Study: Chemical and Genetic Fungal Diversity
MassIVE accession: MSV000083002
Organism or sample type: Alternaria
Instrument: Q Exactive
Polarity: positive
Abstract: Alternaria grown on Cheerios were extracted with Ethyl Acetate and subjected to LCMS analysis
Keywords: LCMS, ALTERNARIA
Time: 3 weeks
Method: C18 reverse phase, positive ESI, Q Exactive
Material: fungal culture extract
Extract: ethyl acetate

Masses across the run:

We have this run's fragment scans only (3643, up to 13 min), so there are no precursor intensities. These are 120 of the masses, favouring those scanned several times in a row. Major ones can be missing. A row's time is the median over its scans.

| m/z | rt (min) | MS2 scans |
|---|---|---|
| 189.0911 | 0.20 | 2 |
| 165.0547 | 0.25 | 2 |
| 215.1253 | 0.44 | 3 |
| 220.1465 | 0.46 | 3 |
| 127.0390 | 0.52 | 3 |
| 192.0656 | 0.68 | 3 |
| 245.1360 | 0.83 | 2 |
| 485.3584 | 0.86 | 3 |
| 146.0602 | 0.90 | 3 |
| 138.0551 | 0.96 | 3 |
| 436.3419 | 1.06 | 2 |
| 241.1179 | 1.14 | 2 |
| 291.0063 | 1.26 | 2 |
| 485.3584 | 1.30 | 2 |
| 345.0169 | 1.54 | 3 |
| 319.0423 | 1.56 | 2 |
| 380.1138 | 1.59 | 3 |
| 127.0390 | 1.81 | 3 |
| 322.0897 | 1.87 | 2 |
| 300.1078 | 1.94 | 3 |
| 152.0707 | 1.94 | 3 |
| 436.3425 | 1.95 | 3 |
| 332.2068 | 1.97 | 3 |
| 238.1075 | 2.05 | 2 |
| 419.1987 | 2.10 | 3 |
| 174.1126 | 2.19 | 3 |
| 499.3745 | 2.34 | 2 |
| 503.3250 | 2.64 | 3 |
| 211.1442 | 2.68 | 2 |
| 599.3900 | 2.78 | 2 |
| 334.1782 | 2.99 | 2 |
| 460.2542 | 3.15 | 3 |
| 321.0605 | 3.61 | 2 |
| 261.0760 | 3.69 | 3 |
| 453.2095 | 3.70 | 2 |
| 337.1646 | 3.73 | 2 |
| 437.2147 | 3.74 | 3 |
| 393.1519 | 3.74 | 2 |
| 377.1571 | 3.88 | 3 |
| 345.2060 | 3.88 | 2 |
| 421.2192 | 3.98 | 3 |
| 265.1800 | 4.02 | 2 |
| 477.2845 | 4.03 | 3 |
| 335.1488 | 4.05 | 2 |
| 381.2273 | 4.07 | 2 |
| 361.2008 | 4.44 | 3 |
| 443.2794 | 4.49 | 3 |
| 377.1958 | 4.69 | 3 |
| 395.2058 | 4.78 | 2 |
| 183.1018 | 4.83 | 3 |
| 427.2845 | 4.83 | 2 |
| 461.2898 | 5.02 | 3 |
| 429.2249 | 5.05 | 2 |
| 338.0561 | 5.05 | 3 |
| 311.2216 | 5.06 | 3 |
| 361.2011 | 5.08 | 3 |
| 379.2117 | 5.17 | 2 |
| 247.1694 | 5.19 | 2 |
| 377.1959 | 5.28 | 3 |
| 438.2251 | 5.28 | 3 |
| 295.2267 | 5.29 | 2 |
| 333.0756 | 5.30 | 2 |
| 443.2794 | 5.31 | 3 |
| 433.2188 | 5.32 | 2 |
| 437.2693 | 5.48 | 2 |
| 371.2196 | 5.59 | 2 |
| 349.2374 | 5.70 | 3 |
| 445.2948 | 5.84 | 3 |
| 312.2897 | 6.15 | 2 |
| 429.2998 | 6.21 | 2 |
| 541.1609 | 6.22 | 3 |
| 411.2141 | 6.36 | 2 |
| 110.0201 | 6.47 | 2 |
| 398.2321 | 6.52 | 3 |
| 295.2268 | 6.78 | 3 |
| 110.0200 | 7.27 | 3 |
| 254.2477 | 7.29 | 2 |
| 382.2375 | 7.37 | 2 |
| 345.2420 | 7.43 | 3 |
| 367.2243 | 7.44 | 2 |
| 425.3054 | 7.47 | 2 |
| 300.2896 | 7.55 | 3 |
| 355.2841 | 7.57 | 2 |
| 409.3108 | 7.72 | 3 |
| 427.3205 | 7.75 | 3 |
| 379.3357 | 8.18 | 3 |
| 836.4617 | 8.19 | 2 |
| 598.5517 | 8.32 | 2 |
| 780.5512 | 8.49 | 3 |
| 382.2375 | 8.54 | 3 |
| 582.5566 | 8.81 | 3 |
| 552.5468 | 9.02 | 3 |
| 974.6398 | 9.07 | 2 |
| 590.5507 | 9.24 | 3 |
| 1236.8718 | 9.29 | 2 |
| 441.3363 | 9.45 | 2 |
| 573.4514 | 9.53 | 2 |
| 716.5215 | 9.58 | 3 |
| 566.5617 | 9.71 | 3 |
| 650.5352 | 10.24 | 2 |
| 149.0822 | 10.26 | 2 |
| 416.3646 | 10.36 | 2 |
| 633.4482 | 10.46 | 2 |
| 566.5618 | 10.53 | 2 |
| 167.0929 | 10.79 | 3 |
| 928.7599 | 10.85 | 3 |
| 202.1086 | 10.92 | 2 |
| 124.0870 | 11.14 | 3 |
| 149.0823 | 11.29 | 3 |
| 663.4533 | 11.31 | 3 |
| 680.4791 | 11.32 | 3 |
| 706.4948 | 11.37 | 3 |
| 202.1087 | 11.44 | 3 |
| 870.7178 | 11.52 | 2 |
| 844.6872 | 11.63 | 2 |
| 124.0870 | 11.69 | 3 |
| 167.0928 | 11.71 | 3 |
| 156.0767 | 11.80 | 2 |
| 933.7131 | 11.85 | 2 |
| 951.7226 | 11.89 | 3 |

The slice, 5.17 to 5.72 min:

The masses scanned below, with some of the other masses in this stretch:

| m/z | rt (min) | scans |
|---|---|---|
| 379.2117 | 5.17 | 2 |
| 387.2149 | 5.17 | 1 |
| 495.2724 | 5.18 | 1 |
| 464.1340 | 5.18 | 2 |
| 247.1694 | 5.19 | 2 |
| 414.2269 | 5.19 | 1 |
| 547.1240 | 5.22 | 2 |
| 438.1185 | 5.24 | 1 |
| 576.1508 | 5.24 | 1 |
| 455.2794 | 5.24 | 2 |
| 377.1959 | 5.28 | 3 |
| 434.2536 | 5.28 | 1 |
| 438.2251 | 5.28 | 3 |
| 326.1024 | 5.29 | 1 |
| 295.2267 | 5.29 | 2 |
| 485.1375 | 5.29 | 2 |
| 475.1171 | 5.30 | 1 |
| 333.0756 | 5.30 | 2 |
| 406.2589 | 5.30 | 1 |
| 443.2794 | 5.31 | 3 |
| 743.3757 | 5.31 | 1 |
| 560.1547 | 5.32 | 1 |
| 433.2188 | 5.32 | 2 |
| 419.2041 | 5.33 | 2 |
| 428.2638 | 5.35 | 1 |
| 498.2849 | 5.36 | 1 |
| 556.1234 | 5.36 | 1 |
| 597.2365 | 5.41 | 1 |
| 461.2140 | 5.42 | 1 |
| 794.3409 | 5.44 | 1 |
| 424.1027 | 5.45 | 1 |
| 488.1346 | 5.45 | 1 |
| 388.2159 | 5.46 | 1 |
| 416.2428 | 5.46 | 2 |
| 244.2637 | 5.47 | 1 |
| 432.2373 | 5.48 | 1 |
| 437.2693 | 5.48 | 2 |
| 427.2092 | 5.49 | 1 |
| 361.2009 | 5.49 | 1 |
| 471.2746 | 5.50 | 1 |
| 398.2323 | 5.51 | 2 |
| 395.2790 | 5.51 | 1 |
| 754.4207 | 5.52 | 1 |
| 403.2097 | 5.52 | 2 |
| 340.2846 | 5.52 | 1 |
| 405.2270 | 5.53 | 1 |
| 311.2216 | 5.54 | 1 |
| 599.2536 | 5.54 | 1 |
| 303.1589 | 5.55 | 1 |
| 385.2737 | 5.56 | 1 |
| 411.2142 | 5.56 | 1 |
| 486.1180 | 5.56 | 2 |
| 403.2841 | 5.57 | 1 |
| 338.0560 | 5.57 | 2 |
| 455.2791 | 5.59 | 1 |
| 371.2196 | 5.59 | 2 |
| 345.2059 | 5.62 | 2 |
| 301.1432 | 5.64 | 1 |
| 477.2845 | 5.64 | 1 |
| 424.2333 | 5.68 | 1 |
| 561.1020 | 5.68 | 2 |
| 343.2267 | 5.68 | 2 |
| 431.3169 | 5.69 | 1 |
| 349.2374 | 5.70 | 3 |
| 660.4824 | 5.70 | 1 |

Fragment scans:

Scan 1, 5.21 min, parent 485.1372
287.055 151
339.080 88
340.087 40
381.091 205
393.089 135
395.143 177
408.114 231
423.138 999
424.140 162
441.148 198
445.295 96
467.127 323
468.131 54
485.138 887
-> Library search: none. Candidate ion formulas, none certain: C24H25N2O7S+, score 0.68. If right, neutral C24H24N2O7S, [M+H]+. If C24H25N2O7S+: peaks explained: 467.127 C24H23N2O6S+, 441.148 C23H25N2O5S+, 423.138 C23H23N2O4S+, 395.143 C22H23N2O3S+, 393.089 C21H17N2O4S+, 381.091 C20H17N2O4S+, 339.080 C18H15N2O3S+, 287.055 C15H11O6+. Precursor loses H2O to 467.127, CO2 to 441.148.

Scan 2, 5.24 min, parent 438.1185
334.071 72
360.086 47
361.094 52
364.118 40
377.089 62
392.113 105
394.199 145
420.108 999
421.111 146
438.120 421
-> Composition C23H20NO8+; not identified further. (p = 0.99).
Peak assignments: 334.071 C19H12NO5+; 360.086 C21H14NO5+; 364.118 C21H18NO5+; 392.113 C22H18NO6+; 420.108 C23H18NO7+; 438.120 C23H20NO8+ (precursor)

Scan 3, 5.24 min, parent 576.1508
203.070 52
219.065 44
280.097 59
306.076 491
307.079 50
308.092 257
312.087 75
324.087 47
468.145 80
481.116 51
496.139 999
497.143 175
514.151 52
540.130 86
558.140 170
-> Ion C30H26NO11+, likely [M+H]+ of C30H25NO11; structure open. (p = 0.99).
Peak assignments: 203.070 C12H11O3+; 219.065 C12H11O4+; 280.097 C17H14NO3+; 306.076 C18H12NO4+; 308.092 C18H14NO4+; 312.087 C17H14NO5+; 324.087 C18H14NO5+; 468.145 C28H22NO6+; 496.139 C29H22NO7+; 514.151 C29H24NO8+; 540.130 C30H22NO9+; 558.140 C30H24NO10+

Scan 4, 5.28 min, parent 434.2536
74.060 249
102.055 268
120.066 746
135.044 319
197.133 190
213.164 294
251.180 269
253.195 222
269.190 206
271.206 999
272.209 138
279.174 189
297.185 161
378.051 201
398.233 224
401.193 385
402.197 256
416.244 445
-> Ion C24H36NO6+, likely [M+H]+ of C24H35NO6; structure open. (p = 0.89).
Peak assignments: 74.060 C3H8NO+; 102.055 C4H8NO2+; 120.066 C4H10NO3+; 135.044 C8H7O2+; 197.133 C15H17+; 213.164 C16H21+; 251.180 C19H23+; 253.195 C19H25+; 269.190 C19H25O+; 271.206 C19H27O+; 297.185 C20H25O2+; 398.233 C24H32NO4+; 416.244 C24H34NO5+

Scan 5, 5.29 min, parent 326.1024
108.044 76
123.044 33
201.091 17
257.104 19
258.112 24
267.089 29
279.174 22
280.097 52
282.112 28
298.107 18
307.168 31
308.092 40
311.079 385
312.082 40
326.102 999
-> Ion C18H16NO5+, likely [M+H]+ of C18H15NO5; structure open. (p = 0.85).
Peak assignments: 108.044 C6H6NO+; 123.044 C7H7O2+; 201.091 C13H13O2+; 280.097 C17H14NO3+; 282.112 C17H16NO3+; 298.107 C17H16NO4+; 308.092 C18H14NO4+; 311.079 C17H13NO5+•; 326.102 C18H16NO5+ (precursor)

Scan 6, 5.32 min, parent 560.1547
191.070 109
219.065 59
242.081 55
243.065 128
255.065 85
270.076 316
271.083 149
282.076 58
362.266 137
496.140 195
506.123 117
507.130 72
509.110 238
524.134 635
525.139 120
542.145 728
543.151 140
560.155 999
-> Composition C30H26NO10+; not identified further. (p = 0.98). Class: Benzoxazines.
Peak assignments: 191.070 C11H11O3+; 219.065 C12H11O4+; 242.081 C14H12NO3+; 243.065 C14H11O4+; 255.065 C15H11O4+; 270.076 C15H12NO4+; 271.083 C15H13NO4+•; 282.076 C16H12NO4+; 496.140 C29H22NO7+; 506.123 C30H20NO7+; 507.130 C27H23O10+; 509.110 C29H19NO8+•; 524.134 C30H22NO8+; 542.145 C30H24NO9+; 560.155 C30H26NO10+ (precursor)

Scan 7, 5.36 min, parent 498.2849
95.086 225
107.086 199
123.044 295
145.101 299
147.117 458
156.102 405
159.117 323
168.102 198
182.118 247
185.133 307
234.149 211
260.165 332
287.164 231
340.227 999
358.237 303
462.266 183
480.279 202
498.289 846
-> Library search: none. Candidate ion formulas, none certain: C29H40NO6+, score 0.84. If C29H40NO6+: assigned product ions: 358.237 C22H32NO3+, 340.227 C22H30NO2+, 287.164 C18H23O3+, 260.165 C16H22NO2+, 234.149 C14H20NO2+, 185.133 C14H17+, 182.118 C10H16NO2+, 168.102 C9H14NO2+, 159.117 C12H15+, 156.102 C8H14NO2+, 147.117 C11H15+, 145.101 C11H13+, 123.044 C7H7O2+, 107.086 C8H11+, 95.086 C7H11+.

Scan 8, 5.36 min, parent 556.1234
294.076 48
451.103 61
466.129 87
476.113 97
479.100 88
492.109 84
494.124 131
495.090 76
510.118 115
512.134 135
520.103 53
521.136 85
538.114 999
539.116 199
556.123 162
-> Ion C30H22NO10+, likely [M+H]+ of C30H21NO10; structure open. (p = 0.95).
Peak assignments: 294.076 C17H12NO4+; 451.103 C24H19O9+; 466.129 C28H20NO6+; 476.113 C29H18NO6+; 492.109 C29H18NO7+; 494.124 C29H20NO7+; 510.118 C29H20NO8+; 512.134 C29H22NO8+; 520.103 C30H18NO8+; 538.114 C30H20NO9+; 556.123 C30H22NO10+ (precursor)

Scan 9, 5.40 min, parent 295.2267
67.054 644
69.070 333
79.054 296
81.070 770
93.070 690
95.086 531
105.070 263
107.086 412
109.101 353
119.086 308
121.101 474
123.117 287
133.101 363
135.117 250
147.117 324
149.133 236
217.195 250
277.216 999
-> Composition C18H31O3+; not identified further. (p = 1.00).
Peak assignments: 67.054 C5H7+; 69.070 C5H9+; 79.054 C6H7+; 81.070 C6H9+; 93.070 C7H9+; 95.086 C7H11+; 105.070 C8H9+; 107.086 C8H11+; 109.101 C8H13+; 119.086 C9H11+; 123.117 C9H15+; 133.101 C10H13+; 135.117 C10H15+; 147.117 C11H15+; 149.133 C11H17+; 217.195 C16H25+; 277.216 C18H29O2+

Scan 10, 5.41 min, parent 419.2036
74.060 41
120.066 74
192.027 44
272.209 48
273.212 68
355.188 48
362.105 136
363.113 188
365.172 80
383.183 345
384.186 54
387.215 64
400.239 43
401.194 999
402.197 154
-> Ion C21H32NaO7+, likely [M+Na]+ of C21H32O7; structure open. (p = 0.94).
Peak assignments: 355.188 C20H28NaO4+; 401.194 C21H30NaO6+

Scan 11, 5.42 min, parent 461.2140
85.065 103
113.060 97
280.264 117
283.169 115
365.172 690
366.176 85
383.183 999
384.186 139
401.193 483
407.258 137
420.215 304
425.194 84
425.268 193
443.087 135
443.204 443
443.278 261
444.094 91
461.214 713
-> Ion formula probably C23H34NaO8+. (p = 0.87). Class: Prenol lipids.
Structure candidates for C23H34O8 [M+Na]+, most likely first: Lasiokaurinin, COCC1C(=O)C23C(O)C1CCC2C12COC3(O)C(O)C1C(C)(C)CCC2OC(C)=O, p=0.14; other, p=0.86
Peak assignments: 85.065 C5H9O+; 113.060 C6H9O2+; 283.169 C19H23O2+; 383.183 C21H28NaO5+; 401.193 C21H30NaO6+; 420.215 C23H32O7+•; 443.204 C23H32NaO7+; 461.214 C23H34NaO8+ (precursor)

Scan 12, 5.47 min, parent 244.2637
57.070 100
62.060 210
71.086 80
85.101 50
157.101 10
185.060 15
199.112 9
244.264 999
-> Ion C15H34NO+, likely [M+H]+ of C15H33NO; structure open. (p = 0.98).
Structure candidates for C15H33NO [M+H]+, most likely first: 2-(tridecan-2-ylamino)ethanol, CCCCCCCCCCCC(C)NCCO, p=0.15; other, p=0.85
Peak assignments: 57.070 C4H9+; 62.060 C2H8NO+; 71.086 C5H11+; 85.101 C6H13+; 244.264 C15H34NO+ (precursor)

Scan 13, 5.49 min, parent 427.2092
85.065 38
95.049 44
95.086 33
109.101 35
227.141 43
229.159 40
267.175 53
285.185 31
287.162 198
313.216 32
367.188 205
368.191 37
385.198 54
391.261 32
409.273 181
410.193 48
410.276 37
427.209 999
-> Ion C23H32NaO6+, likely [M+Na]+ of C23H32O6; structure open. (p = 0.90).
Peak assignments: 85.065 C5H9O+; 95.049 C6H7O+; 95.086 C7H11+; 109.101 C8H13+; 227.141 C14H20NaO+; 229.159 C16H21O+; 267.175 C19H23O+; 285.185 C19H25O2+; 287.162 C16H24NaO3+; 313.216 C21H29O2+; 367.188 C21H28NaO4+; 385.198 C21H30NaO5+; 427.209 C23H32NaO6+ (precursor)

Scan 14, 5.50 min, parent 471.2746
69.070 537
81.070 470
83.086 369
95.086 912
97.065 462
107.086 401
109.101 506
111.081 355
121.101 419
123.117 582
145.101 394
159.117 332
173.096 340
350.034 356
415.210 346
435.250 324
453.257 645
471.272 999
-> Composition C28H39O6+; not identified further. (p = 0.97).
Peak assignments: 69.070 C5H9+; 81.070 C6H9+; 83.086 C6H11+; 95.086 C7H11+; 97.065 C6H9O+; 107.086 C8H11+; 109.101 C8H13+; 111.081 C7H11O+; 123.117 C9H15+; 145.101 C11H13+; 159.117 C12H15+; 173.096 C12H13O+; 471.272 C28H39O6+ (precursor)

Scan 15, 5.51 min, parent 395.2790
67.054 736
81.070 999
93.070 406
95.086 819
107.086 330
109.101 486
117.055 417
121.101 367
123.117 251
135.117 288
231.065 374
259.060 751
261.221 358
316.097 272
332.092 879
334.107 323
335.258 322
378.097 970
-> Composition C23H39O5+; not identified further. (p = 0.99).
Structure candidates for C23H38O5 [M+H]+, most likely first: Gemeprost, CCCCC(C)(C)C(O)C=CC1C(O)CC(=O)C1CCCCC=CC(=O)OC, p=0.10; other, p=0.90
Peak assignments: 67.054 C5H7+; 81.070 C6H9+; 93.070 C7H9+; 95.086 C7H11+; 107.086 C8H11+; 109.101 C8H13+; 117.055 C5H9O3+; 123.117 C9H15+; 135.117 C10H15+; 261.221 C18H29O+; 335.258 C21H35O3+

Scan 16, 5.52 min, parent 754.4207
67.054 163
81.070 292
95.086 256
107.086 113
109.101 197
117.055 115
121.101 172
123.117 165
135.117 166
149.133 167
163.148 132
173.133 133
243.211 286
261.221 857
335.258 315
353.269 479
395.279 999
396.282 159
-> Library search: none. Candidate ion formulas, none certain: C35H64NO16+, score 0.36. Fragments with one fitting formula: 173.133 C13H17+, 163.148 C12H19+, 149.133 C11H17+, 135.117 C10H15+, 123.117 C9H15+, 117.055 C5H9O3+, 109.101 C8H13+, 107.086 C8H11+, 95.086 C7H11+, 81.070 C6H9+, 67.054 C5H7+.

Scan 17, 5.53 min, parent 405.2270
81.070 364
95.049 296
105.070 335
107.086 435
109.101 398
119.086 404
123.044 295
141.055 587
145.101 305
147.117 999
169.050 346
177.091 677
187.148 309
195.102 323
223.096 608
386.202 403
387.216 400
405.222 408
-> Elutes with scan 13, and together they fit one molecule, C23H32O6, as [M+Na]+ there and [M+H]+ here. The ion is then C23H33O6+.
Peak assignments: 81.070 C6H9+; 95.049 C6H7O+; 105.070 C8H9+; 107.086 C8H11+; 109.101 C8H13+; 119.086 C9H11+; 123.044 C7H7O2+; 141.055 C7H9O3+; 145.101 C11H13+; 147.117 C11H15+; 169.050 C8H9O4+; 177.091 C11H13O2+; 187.148 C14H19+; 195.102 C11H15O3+; 223.096 C12H15O4+; 387.216 C23H31O5+

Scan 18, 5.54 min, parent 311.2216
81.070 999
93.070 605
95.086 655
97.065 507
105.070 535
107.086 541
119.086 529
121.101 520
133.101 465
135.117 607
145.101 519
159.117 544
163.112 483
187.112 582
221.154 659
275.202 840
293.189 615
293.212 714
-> Composition C18H31O4+; not identified further. (p = 1.00).
Peak assignments: 81.070 C6H9+; 93.070 C7H9+; 95.086 C7H11+; 97.065 C6H9O+; 105.070 C8H9+; 107.086 C8H11+; 119.086 C9H11+; 133.101 C10H13+; 135.117 C10H15+; 145.101 C11H13+; 159.117 C12H15+; 163.112 C11H15O+; 221.154 C14H21O2+; 293.212 C18H29O3+

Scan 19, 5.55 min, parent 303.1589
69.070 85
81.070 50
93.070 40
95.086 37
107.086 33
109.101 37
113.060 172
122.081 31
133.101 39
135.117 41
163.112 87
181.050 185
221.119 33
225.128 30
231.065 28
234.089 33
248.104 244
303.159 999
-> Ion formula probably C18H23O4+. (p = 0.84).
Peak assignments: 69.070 C5H9+; 81.070 C6H9+; 93.070 C7H9+; 95.086 C7H11+; 107.086 C8H11+; 109.101 C8H13+; 113.060 C6H9O2+; 133.101 C10H13+; 135.117 C10H15+; 163.112 C11H15O+; 181.050 C9H9O4+; 225.128 C16H17O+; 231.065 C13H11O4+; 234.089 C13H14O4+•; 248.104 C14H16O4+•; 303.159 C18H23O4+ (precursor)

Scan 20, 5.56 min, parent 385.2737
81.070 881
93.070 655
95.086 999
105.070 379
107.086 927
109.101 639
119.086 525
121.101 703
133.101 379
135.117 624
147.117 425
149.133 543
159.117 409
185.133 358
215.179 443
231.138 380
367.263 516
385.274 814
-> Composition C25H37O3+; not identified further. (p = 1.00). Class: Prenol lipids.
Peak assignments: 81.070 C6H9+; 93.070 C7H9+; 95.086 C7H11+; 105.070 C8H9+; 107.086 C8H11+; 109.101 C8H13+; 119.086 C9H11+; 133.101 C10H13+; 135.117 C10H15+; 147.117 C11H15+; 149.133 C11H17+; 159.117 C12H15+; 185.133 C14H17+; 215.179 C16H23+; 231.138 C15H19O2+; 367.263 C25H35O2+; 385.274 C25H37O3+ (precursor)

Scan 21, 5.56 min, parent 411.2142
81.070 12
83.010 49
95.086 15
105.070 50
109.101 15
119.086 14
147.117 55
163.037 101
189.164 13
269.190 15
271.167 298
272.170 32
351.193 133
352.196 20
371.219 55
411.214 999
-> Ion C23H32NaO5+, likely [M+Na]+ of C23H32O5; structure open. (p = 0.92).
Peak assignments: 81.070 C6H9+; 83.010 C2H4NaO2+; 95.086 C7H11+; 105.070 C8H9+; 109.101 C8H13+; 119.086 C9H11+; 147.117 C11H15+; 163.037 C7H8NaO3+; 189.164 C14H21+; 269.190 C19H25O+; 271.167 C16H24NaO2+; 351.193 C21H28NaO3+; 411.214 C23H32NaO5+ (precursor)

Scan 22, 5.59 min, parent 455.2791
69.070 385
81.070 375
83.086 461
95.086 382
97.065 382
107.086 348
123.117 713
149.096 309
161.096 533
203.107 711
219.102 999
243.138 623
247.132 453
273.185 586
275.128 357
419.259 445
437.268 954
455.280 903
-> Composition C28H39O5+; not identified further. (p = 0.99).
Peak assignments: 69.070 C5H9+; 81.070 C6H9+; 83.086 C6H11+; 95.086 C7H11+; 97.065 C6H9O+; 107.086 C8H11+; 123.117 C9H15+; 149.096 C10H13O+; 161.096 C11H13O+; 203.107 C13H15O2+; 219.102 C13H15O3+; 243.138 C16H19O2+; 247.132 C15H19O3+; 273.185 C18H25O2+; 275.128 C16H19O4+; 419.259 C28H35O3+; 437.268 C28H37O4+; 455.280 C28H39O5+ (precursor)

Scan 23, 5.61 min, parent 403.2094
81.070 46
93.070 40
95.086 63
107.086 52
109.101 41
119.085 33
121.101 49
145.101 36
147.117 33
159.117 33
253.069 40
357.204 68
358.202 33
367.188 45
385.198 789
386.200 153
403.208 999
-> Ion C21H32NaO6+, likely [M+Na]+ of C21H32O6; structure open. (p = 0.97).
Peak assignments: 81.070 C6H9+; 93.070 C7H9+; 95.086 C7H11+; 107.086 C8H11+; 109.101 C8H13+; 119.085 C9H11+; 145.101 C11H13+; 147.117 C11H15+; 159.117 C12H15+; 253.069 C10H14NaO6+; 357.204 C20H30NaO4+; 385.198 C21H30NaO5+; 403.208 C21H32NaO6+ (precursor)

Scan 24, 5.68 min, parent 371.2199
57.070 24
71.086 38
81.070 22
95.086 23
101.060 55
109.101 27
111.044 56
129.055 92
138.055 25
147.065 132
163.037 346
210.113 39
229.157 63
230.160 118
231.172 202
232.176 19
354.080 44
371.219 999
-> Ion C21H32NaO4+, likely [M+Na]+ of C21H32O4; structure open. (p = 0.91).
Peak assignments: 57.070 C4H9+; 71.086 C5H11+; 81.070 C6H9+; 95.086 C7H11+; 101.060 C5H9O2+; 109.101 C8H13+; 111.044 C6H7O2+; 129.055 C6H9O3+; 147.065 C6H11O4+; 163.037 C7H8NaO3+; 229.157 C14H22NaO+; 231.172 C14H24NaO+; 371.219 C21H32NaO4+ (precursor)

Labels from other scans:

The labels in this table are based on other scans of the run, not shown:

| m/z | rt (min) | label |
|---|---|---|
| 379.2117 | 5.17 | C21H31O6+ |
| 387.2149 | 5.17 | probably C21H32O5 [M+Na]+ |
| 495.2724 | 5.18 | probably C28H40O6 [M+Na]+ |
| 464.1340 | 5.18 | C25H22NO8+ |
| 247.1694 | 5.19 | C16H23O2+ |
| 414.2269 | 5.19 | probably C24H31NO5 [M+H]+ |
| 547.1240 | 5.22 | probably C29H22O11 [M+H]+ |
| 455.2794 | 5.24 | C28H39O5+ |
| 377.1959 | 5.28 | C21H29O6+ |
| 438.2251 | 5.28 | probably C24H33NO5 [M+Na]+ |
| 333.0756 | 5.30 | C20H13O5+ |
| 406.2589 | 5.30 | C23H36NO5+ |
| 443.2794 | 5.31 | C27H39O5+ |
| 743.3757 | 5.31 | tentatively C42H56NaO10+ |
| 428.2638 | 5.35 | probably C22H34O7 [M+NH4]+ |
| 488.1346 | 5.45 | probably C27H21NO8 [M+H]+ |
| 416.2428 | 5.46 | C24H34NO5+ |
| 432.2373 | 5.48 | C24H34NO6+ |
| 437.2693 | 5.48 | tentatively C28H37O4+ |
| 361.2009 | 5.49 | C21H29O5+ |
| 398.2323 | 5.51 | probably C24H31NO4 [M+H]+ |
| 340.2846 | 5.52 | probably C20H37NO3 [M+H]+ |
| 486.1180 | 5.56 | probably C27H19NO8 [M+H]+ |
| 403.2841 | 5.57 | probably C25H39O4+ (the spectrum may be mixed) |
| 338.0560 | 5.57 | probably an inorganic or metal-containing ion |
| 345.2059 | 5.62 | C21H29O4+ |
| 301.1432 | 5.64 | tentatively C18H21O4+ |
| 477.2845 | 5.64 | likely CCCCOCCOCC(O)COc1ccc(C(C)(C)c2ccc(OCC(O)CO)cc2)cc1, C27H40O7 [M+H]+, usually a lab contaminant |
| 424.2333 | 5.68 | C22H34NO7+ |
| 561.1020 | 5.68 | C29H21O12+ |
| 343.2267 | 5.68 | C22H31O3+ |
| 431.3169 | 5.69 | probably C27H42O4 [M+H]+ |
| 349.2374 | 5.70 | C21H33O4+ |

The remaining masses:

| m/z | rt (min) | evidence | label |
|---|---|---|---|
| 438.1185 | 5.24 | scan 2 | C23H20NO8+ |
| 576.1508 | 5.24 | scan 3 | probably C30H25NO11 [M+H]+ |
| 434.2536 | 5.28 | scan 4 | probably C24H35NO6 [M+H]+ |
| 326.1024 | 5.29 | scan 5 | probably C18H15NO5 [M+H]+ |
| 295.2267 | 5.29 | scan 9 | C18H31O3+ |
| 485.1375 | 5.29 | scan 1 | unassigned |
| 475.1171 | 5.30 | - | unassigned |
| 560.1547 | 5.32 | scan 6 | C30H26NO10+ |
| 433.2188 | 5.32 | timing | probably [M+Na]+ of the molecule that gives 428.2638 (C22H34O7) |
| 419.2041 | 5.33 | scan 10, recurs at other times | probably C21H32O7 [M+Na]+ (perhaps background, or a peak's tail) |
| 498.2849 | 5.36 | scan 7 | unassigned |
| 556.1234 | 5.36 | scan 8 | probably C30H21NO10 [M+H]+ |
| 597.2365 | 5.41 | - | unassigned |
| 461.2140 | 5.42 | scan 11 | tentatively C23H34NaO8+ |
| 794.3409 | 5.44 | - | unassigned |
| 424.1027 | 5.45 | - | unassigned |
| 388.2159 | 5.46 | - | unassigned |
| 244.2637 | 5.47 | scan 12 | probably C15H33NO [M+H]+ |
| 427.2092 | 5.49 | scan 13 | probably C23H32O6 [M+Na]+ |
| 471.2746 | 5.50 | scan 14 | C28H39O6+ |
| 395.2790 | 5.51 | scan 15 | C23H39O5+ |
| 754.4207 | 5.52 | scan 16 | unassigned |
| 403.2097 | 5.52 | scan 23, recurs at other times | probably C21H32O6 [M+Na]+ (perhaps background, or a peak's tail) |
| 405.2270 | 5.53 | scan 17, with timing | probably [M+H]+ of the molecule that gives 427.2092 (C23H32O6) |
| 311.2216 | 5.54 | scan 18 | C18H31O4+ |
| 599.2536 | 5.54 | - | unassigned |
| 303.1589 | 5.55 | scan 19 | tentatively C18H23O4+ |
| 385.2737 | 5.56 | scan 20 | C25H37O3+ |
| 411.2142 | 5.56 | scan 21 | probably C23H32O5 [M+Na]+ |
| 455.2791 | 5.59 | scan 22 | C28H39O5+ |
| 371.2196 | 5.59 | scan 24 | probably C21H32O4 [M+Na]+ |
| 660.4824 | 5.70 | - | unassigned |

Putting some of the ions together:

- At 5.35 min, 2 masses probably come from one molecule, C22H34O7: 428.2638 [M+NH4]+ and 433.2188 [M+Na]+.
- At 5.49 min, 2 masses probably come from one molecule, C23H32O6: 427.2092 [M+Na]+ and 405.2270 [M+H]+.